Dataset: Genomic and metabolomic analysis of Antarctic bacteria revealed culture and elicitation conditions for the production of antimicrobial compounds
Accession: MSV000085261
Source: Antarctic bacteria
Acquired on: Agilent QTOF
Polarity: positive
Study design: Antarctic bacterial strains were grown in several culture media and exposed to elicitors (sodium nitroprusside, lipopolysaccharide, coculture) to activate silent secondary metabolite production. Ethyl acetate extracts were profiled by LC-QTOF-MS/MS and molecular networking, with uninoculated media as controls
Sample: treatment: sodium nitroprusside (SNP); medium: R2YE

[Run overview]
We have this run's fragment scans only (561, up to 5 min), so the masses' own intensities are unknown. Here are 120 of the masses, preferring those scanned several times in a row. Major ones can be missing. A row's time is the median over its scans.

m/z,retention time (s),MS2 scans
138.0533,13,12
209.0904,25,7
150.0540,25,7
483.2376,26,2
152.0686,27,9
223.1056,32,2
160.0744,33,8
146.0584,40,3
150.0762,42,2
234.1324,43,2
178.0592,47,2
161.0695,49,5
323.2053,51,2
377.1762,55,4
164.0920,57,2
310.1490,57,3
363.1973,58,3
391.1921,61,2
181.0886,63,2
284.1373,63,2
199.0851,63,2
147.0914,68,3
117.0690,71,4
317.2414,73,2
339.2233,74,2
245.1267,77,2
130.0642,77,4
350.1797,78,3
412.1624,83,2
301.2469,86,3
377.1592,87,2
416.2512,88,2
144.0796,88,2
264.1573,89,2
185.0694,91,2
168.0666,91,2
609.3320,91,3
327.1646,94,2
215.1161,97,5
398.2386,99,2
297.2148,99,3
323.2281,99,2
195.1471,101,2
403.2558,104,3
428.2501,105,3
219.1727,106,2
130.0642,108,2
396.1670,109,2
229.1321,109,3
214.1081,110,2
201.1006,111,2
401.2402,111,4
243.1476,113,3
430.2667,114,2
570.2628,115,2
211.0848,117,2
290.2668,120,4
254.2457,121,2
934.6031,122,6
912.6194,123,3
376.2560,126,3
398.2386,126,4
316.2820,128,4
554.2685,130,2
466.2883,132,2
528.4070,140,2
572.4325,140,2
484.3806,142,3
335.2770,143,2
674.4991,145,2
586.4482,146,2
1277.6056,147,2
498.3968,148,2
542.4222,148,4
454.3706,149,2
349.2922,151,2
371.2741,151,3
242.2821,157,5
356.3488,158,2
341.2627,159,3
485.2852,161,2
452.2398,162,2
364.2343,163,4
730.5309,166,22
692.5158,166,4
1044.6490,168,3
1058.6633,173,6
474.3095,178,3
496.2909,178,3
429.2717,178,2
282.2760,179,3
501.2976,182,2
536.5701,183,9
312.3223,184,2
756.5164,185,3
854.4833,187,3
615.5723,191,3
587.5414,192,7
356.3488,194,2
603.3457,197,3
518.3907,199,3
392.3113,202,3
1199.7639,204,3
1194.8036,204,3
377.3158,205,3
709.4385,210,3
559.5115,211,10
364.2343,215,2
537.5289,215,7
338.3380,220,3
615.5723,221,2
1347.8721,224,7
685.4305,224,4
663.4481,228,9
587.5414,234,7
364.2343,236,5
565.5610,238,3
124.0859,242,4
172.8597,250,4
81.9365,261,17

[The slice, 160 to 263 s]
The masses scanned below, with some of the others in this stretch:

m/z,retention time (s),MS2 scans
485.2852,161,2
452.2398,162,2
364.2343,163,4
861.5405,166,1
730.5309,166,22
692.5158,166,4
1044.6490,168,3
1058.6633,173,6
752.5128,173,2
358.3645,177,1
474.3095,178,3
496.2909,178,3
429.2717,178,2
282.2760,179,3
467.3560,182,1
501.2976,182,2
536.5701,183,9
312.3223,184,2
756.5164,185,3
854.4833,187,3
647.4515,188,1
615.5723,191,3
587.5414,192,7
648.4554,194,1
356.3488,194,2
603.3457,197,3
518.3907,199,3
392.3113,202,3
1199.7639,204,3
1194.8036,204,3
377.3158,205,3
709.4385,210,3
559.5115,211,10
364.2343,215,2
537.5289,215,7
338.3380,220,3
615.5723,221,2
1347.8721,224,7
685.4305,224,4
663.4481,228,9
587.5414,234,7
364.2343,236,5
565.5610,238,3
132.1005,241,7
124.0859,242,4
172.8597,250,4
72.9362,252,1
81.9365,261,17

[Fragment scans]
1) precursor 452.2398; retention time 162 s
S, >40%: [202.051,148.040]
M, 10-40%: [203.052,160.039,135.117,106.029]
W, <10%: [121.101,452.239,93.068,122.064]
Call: [M+H]+ of C27H33NO5; best candidate, uncertain: GERI-BP001, CC(=O)OC1CCC2(C)C3Cc4c(cc(-c5cccnc5)oc4=O)OC3(C)CCC2C1(C)C.
Peak assignments:
- 93.068 C7H9+
- 106.029 C6H4NO+
- 121.101 C9H13+
- 135.117 C10H15+
- 148.040 C8H6NO2+
- 160.039 C9H6NO2+
- 202.051 C11H8NO3+
- 452.239 C27H34NO5+ precursor
Ranked candidates for C27H33NO5 [M+H]+:
- GERI-BP001, CC(=O)OC1CCC2(C)C3Cc4c(cc(-c5cccnc5)oc4=O)OC3(C)CCC2C1(C)C: 0.61
- COC(=O)C1CCC2(C)C3Cc4c(cc(-c5cccnc5)oc4=O)OC3(C)CCC2C1(C)C: 0.04
- not listed: 0.35

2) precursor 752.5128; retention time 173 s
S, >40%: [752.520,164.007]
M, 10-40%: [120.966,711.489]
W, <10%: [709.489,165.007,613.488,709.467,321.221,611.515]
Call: Tentative composition C40H76NNaO8P+.
Peak assignments:
- 164.007 C2H8NNaO4P+
- 321.221 C23H29O+
- 752.520 C40H76NNaO8P+ precursor

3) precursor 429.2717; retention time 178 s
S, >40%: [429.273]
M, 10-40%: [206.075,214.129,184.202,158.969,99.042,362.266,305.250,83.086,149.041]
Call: Small ions: 83.086 C6H11+. Formula: undetermined. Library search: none.

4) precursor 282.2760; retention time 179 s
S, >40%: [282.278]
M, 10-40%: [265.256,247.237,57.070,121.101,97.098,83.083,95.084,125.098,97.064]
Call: Tentative composition C18H36NO+.

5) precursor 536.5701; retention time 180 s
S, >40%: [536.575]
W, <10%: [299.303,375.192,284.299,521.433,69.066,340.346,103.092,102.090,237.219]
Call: Tentative composition C36H74NO+. This scan alone may not settle the call.

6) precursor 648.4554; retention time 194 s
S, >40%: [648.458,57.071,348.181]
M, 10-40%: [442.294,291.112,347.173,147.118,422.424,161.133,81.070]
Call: Small ions: 81.070 C6H9+, 57.071 C4H9+. Formula: undetermined. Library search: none.

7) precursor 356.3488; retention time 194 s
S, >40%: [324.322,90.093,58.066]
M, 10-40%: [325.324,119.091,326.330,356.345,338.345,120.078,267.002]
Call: Tentative composition C22H46NO2+. Much of the strong signal is not assigned to this ion.

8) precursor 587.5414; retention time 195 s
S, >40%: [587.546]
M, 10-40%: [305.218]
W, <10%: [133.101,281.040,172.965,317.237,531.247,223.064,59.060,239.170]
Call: Tentatively N-[2-(hexadecanoylamino)ethyl]octadecanamide, CCCCCCCCCCCCCCCCCC(=O)NCCNC(=O)CCCCCCCCCCCCCCC or a related isomer (C36H72N2O2, [M+Na]+). Another ion of the same compound would help confirm this.
Peak assignments:
- 59.060 C2H7N2+
- 133.101 C10H13+
- 239.170 C11H24N2NaO2+
- 305.218 C16H30N2NaO2+
- 587.546 C36H72N2NaO2+ precursor

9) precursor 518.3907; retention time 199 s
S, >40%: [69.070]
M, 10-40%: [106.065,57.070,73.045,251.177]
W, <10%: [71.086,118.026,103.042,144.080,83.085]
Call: Small ions: 106.065 C7H8N+, 83.085 C6H11+, 71.086 C5H11+, 69.070 C5H9+, 57.070 C4H9+. Formula: undetermined. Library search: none.

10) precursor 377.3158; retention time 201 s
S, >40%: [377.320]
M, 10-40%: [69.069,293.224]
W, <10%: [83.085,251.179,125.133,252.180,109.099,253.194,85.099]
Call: Tentative composition C28H41+.
Peak assignments:
- 69.069 C5H9+
- 83.085 C6H11+
- 109.099 C8H13+
- 125.133 C9H17+
- 251.179 C19H23+
- 253.194 C19H25+
- 293.224 C22H29+
- 377.320 C28H41+ precursor

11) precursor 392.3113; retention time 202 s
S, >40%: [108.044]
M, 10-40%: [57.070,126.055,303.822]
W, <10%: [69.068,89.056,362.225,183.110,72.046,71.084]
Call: Tentative composition C24H42NO3+.
Peak assignments:
- 57.070 C4H9+
- 69.068 C5H9+
- 71.084 C5H11+
- 108.044 C6H6NO+
- 126.055 C6H8NO2+

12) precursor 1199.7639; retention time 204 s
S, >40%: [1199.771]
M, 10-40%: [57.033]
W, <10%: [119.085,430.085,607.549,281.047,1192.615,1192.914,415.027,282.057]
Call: [M+Na]+ of C73H108O12, probably Antioxidant 1010, CC(C)(C)c1cc(CCC(=O)OCC(COC(=O)CCc2cc(C(C)(C)C)c(O)c(C(C)(C)C)c2)(COC(=O)CCc2cc(C(C)(C)C)c(O)c(C(C)(C)C)c2)COC(=O)CCc2cc(C(C)(C)C)c(O)c(C(C)(C)C)c2)cc(C(C)(C)C)c1O. This scan alone may not settle the call.
Peak assignments:
- 57.033 C3H5O+
- 119.085 C9H11+
- 1199.771 C73H108NaO12+ precursor
Ranked candidates for C73H108O12 [M+Na]+:
- Antioxidant 1010, CC(C)(C)c1cc(CCC(=O)OCC(COC(=O)CCc2cc(C(C)(C)C)c(O)c(C(C)(C)C)c2)(COC(=O)CCc2cc(C(C)(C)C)c(O)c(C(C)(C)C)c2)COC(=O)CCc2cc(C(C)(C)C)c(O)c(C(C)(C)C)c2)cc(C(C)(C)C)c1O: 0.89
- not listed: 0.11

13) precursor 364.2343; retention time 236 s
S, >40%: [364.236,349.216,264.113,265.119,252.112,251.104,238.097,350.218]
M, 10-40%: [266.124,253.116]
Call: Tentative composition C23H30N3O+. This scan alone may not settle the call.
Peak assignments:
- 238.097 C14H12N3O+
- 252.112 C15H14N3O+
- 264.113 C16H14N3O+
- 350.218 C22H28N3O+
- 364.236 C23H30N3O+ precursor

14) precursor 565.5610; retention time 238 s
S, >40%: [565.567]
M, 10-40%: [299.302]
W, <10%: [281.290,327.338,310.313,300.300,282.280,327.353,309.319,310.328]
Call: Tentatively N-[2-(hexadecanoylamino)ethyl]octadecanamide, CCCCCCCCCCCCCCCCCC(=O)NCCNC(=O)CCCCCCCCCCCCCCC or a related isomer (C36H72N2O2, [M+H]+). This scan alone may not settle the call.
Peak assignments:
- 282.280 C18H36NO+
- 299.302 C18H39N2O+
- 327.338 C20H43N2O+
- 565.567 C36H73N2O2+ precursor

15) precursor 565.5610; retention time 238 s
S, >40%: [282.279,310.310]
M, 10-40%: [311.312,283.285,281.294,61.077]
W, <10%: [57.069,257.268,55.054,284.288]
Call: [M+H]+ of C36H72N2O2; probably N-[2-(hexadecanoylamino)ethyl]octadecanamide, CCCCCCCCCCCCCCCCCC(=O)NCCNC(=O)CCCCCCCCCCCCCCC or a near isomer.
Peak assignments:
- 55.054 C4H7+
- 57.069 C4H9+
- 61.077 C2H9N2+
- 281.294 C18H37N2+
- 282.279 C18H36NO+
- 310.310 C20H40NO+

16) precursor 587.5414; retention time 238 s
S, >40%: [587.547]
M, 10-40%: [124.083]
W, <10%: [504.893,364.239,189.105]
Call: Comes out with scan 15, and the two masses fit one molecule, C36H72N2O2, as [M+H]+ there and [M+Na]+ here. That would make the ion C36H72N2NaO2+.

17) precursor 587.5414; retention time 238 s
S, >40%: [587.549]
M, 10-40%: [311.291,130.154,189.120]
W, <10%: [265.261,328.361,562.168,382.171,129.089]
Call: Elutes with scan 15, and the two masses fit one molecule, C36H72N2O2, as [M+H]+ there and [M+Na]+ here. The ion is then C36H72N2NaO2+.

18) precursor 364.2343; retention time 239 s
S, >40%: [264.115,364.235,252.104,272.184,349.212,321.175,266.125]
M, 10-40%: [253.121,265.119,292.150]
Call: Tentative composition C23H30N3O+. This scan alone may not settle the call. Much of the strong signal is not assigned to this ion.

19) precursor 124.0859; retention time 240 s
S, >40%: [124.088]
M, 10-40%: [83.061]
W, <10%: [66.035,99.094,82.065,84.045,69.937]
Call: Ranked ion formulas (unconfirmed): C6H10N3+, score 0.62. Assuming C6H10N3+: assigned product ions: 83.061 C4H7N2+, 82.065 C5H8N+, 66.035 C4H4N+. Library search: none.

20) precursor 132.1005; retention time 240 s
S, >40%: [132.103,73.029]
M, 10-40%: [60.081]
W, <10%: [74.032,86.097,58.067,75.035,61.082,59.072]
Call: Ranked ion formulas (unconfirmed): C6H14NO2+, score 0.51. The first would be C6H13NO2 as [M+H]+. Assuming C6H14NO2+: assigned ions: 86.097 C5H12N+, 73.029 C3H5O2+, 60.081 C3H10N+. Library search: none.

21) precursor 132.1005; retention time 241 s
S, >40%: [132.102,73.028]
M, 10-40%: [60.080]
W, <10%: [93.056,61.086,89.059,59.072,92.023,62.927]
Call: Ion C6H14NO2+, likely [M+H]+ of C6H13NO2; structure open.
Peak assignments:
- 60.080 C3H10N+
- 73.028 C3H5O2+
- 132.102 C6H14NO2+ precursor

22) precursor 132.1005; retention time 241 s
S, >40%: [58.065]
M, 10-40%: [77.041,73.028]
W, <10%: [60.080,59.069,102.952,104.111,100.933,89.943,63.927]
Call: Ion C6H14NO2+, likely [M+H]+ of C6H13NO2; structure open. This scan alone may not settle the call.
Peak assignments:
- 58.065 C3H8N+
- 60.080 C3H10N+
- 73.028 C3H5O2+

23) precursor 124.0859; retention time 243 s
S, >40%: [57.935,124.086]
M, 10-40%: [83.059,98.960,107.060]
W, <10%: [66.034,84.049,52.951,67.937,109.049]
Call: Tentative composition C6H10N3+. Much of the strong signal is not assigned to this ion.

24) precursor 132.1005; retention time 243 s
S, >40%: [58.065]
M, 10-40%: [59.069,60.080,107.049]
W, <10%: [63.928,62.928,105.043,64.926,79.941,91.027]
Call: Composition C6H14NO2+; not identified further. This scan alone may not settle the call.
Peak assignments:
- 58.065 C3H8N+
- 60.080 C3H10N+
Ranked candidates:
- Beta-alanine betaine, C[N+](C)(C)CCC(=O)[O-] as [M]+: 0.23
- Alanine betaine, CC(C(=O)[O-])[N+](C)(C)C as [M+H]+: 0.06
- (3-hydroxy-2-oxopropyl)-trimethylazanium, C[N+](C)(C)CC(=O)CO as [M]+: 0.05
- (2-methoxy-2-oxoethyl)-trimethylazanium, COC(=O)C[N+](C)(C)C as [M]+: 0.04
- not listed: 0.62

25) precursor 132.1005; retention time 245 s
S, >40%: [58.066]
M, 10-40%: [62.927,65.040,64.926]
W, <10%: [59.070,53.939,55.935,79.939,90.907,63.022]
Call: Composition C6H14NO2+; not identified further. This scan alone may not settle the call.
Peak assignments:
- 58.066 C3H8N+
- 65.040 C5H5+

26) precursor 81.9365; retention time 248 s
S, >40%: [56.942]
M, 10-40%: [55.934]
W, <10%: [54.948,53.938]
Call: Likely inorganic or metal-containing ion.

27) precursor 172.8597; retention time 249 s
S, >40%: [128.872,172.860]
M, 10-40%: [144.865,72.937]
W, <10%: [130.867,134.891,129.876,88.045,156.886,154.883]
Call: Likely inorganic or metal-containing ion.

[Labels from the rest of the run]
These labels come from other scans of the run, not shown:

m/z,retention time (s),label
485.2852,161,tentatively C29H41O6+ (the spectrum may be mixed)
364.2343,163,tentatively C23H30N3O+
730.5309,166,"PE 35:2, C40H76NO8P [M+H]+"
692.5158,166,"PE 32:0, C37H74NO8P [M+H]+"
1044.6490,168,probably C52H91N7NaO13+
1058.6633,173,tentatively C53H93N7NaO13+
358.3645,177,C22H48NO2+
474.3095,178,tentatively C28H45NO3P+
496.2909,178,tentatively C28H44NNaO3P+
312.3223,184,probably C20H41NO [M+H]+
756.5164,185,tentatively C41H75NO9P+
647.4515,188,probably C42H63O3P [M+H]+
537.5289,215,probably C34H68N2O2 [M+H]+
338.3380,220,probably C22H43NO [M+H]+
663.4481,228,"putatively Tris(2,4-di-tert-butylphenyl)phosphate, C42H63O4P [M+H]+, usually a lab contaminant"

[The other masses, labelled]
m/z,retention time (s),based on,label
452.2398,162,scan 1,"tentatively GERI-BP001, C27H33NO5 [M+H]+"
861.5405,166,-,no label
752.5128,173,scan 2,tentatively C40H76NNaO8P+
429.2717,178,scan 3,no label
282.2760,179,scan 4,tentatively C18H36NO+
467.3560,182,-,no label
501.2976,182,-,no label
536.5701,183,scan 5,tentatively C36H74NO+
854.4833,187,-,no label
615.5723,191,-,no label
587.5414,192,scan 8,"tentatively N-[2-(hexadecanoylamino)ethyl]octadecanamide or an isomer, C36H72N2O2 [M+Na]+, usually a lab contaminant"
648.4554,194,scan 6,no label
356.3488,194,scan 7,tentatively C22H46NO2+ (the spectrum may be mixed)
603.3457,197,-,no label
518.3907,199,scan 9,no label
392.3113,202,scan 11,tentatively C24H42NO3+
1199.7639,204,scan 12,"likely Antioxidant 1010, C73H108O12 [M+Na]+, usually a lab contaminant"
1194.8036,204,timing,"probably [M+NH4]+ of the molecule that gives 1199.7639 (likely Antioxidant 1010), usually a lab contaminant"
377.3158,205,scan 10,tentatively C28H41+
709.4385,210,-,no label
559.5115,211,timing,probably [M+Na]+ of the molecule that gives 537.5289 (C34H68N2O2)
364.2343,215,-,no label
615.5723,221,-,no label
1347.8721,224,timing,"probably [2M+Na]+ of the molecule that gives 663.4481 (putatively Tris(2,4-di-tert-butylphenyl)phosphate), usually a lab contaminant"
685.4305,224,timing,"probably [M+Na]+ of the molecule that gives 663.4481 (putatively Tris(2,4-di-tert-butylphenyl)phosphate), usually a lab contaminant"
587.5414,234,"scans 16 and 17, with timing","probably [M+Na]+ of the molecule that gives 565.5610 (likely N-[2-(hexadecanoylamino)ethyl]octadecanamide or an isomer), usually a lab contaminant"
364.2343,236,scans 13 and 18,tentatively C23H30N3O+
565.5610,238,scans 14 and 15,"likely N-[2-(hexadecanoylamino)ethyl]octadecanamide or an isomer, C36H72N2O2 [M+H]+, usually a lab contaminant"
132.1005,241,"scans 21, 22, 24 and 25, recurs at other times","probably C6H13NO2 [M+H]+ (perhaps background, or a peak's tail)"
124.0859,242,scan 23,tentatively C6H10N3+ (the spectrum may be mixed)
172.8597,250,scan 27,probably an inorganic or metal-containing ion
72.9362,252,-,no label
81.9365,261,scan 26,probably an inorganic or metal-containing ion

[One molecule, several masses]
- At 204 s, 2 masses probably come from one molecule, likely Antioxidant 1010 (C73H108O12), usually a lab contaminant: 1199.7639 [M+Na]+ and 1194.8036 [M+NH4]+.
- At 215 s, 2 masses probably come from one molecule, C34H68N2O2: 537.5289 [M+H]+ and 559.5115 [M+Na]+.
- At 228 s, 3 masses probably come from one molecule, putatively Tris(2,4-di-tert-butylphenyl)phosphate (C42H63O4P), usually a lab contaminant: 663.4481 [M+H]+, 685.4305 [M+Na]+ and 1347.8721 [2M+Na]+.
- At 238 s, 2 masses probably come from one molecule, likely N-[2-(hexadecanoylamino)ethyl]octadecanamide or an isomer (C36H72N2O2), usually a lab contaminant: 565.5610 [M+H]+ and 587.5414 [M+Na]+.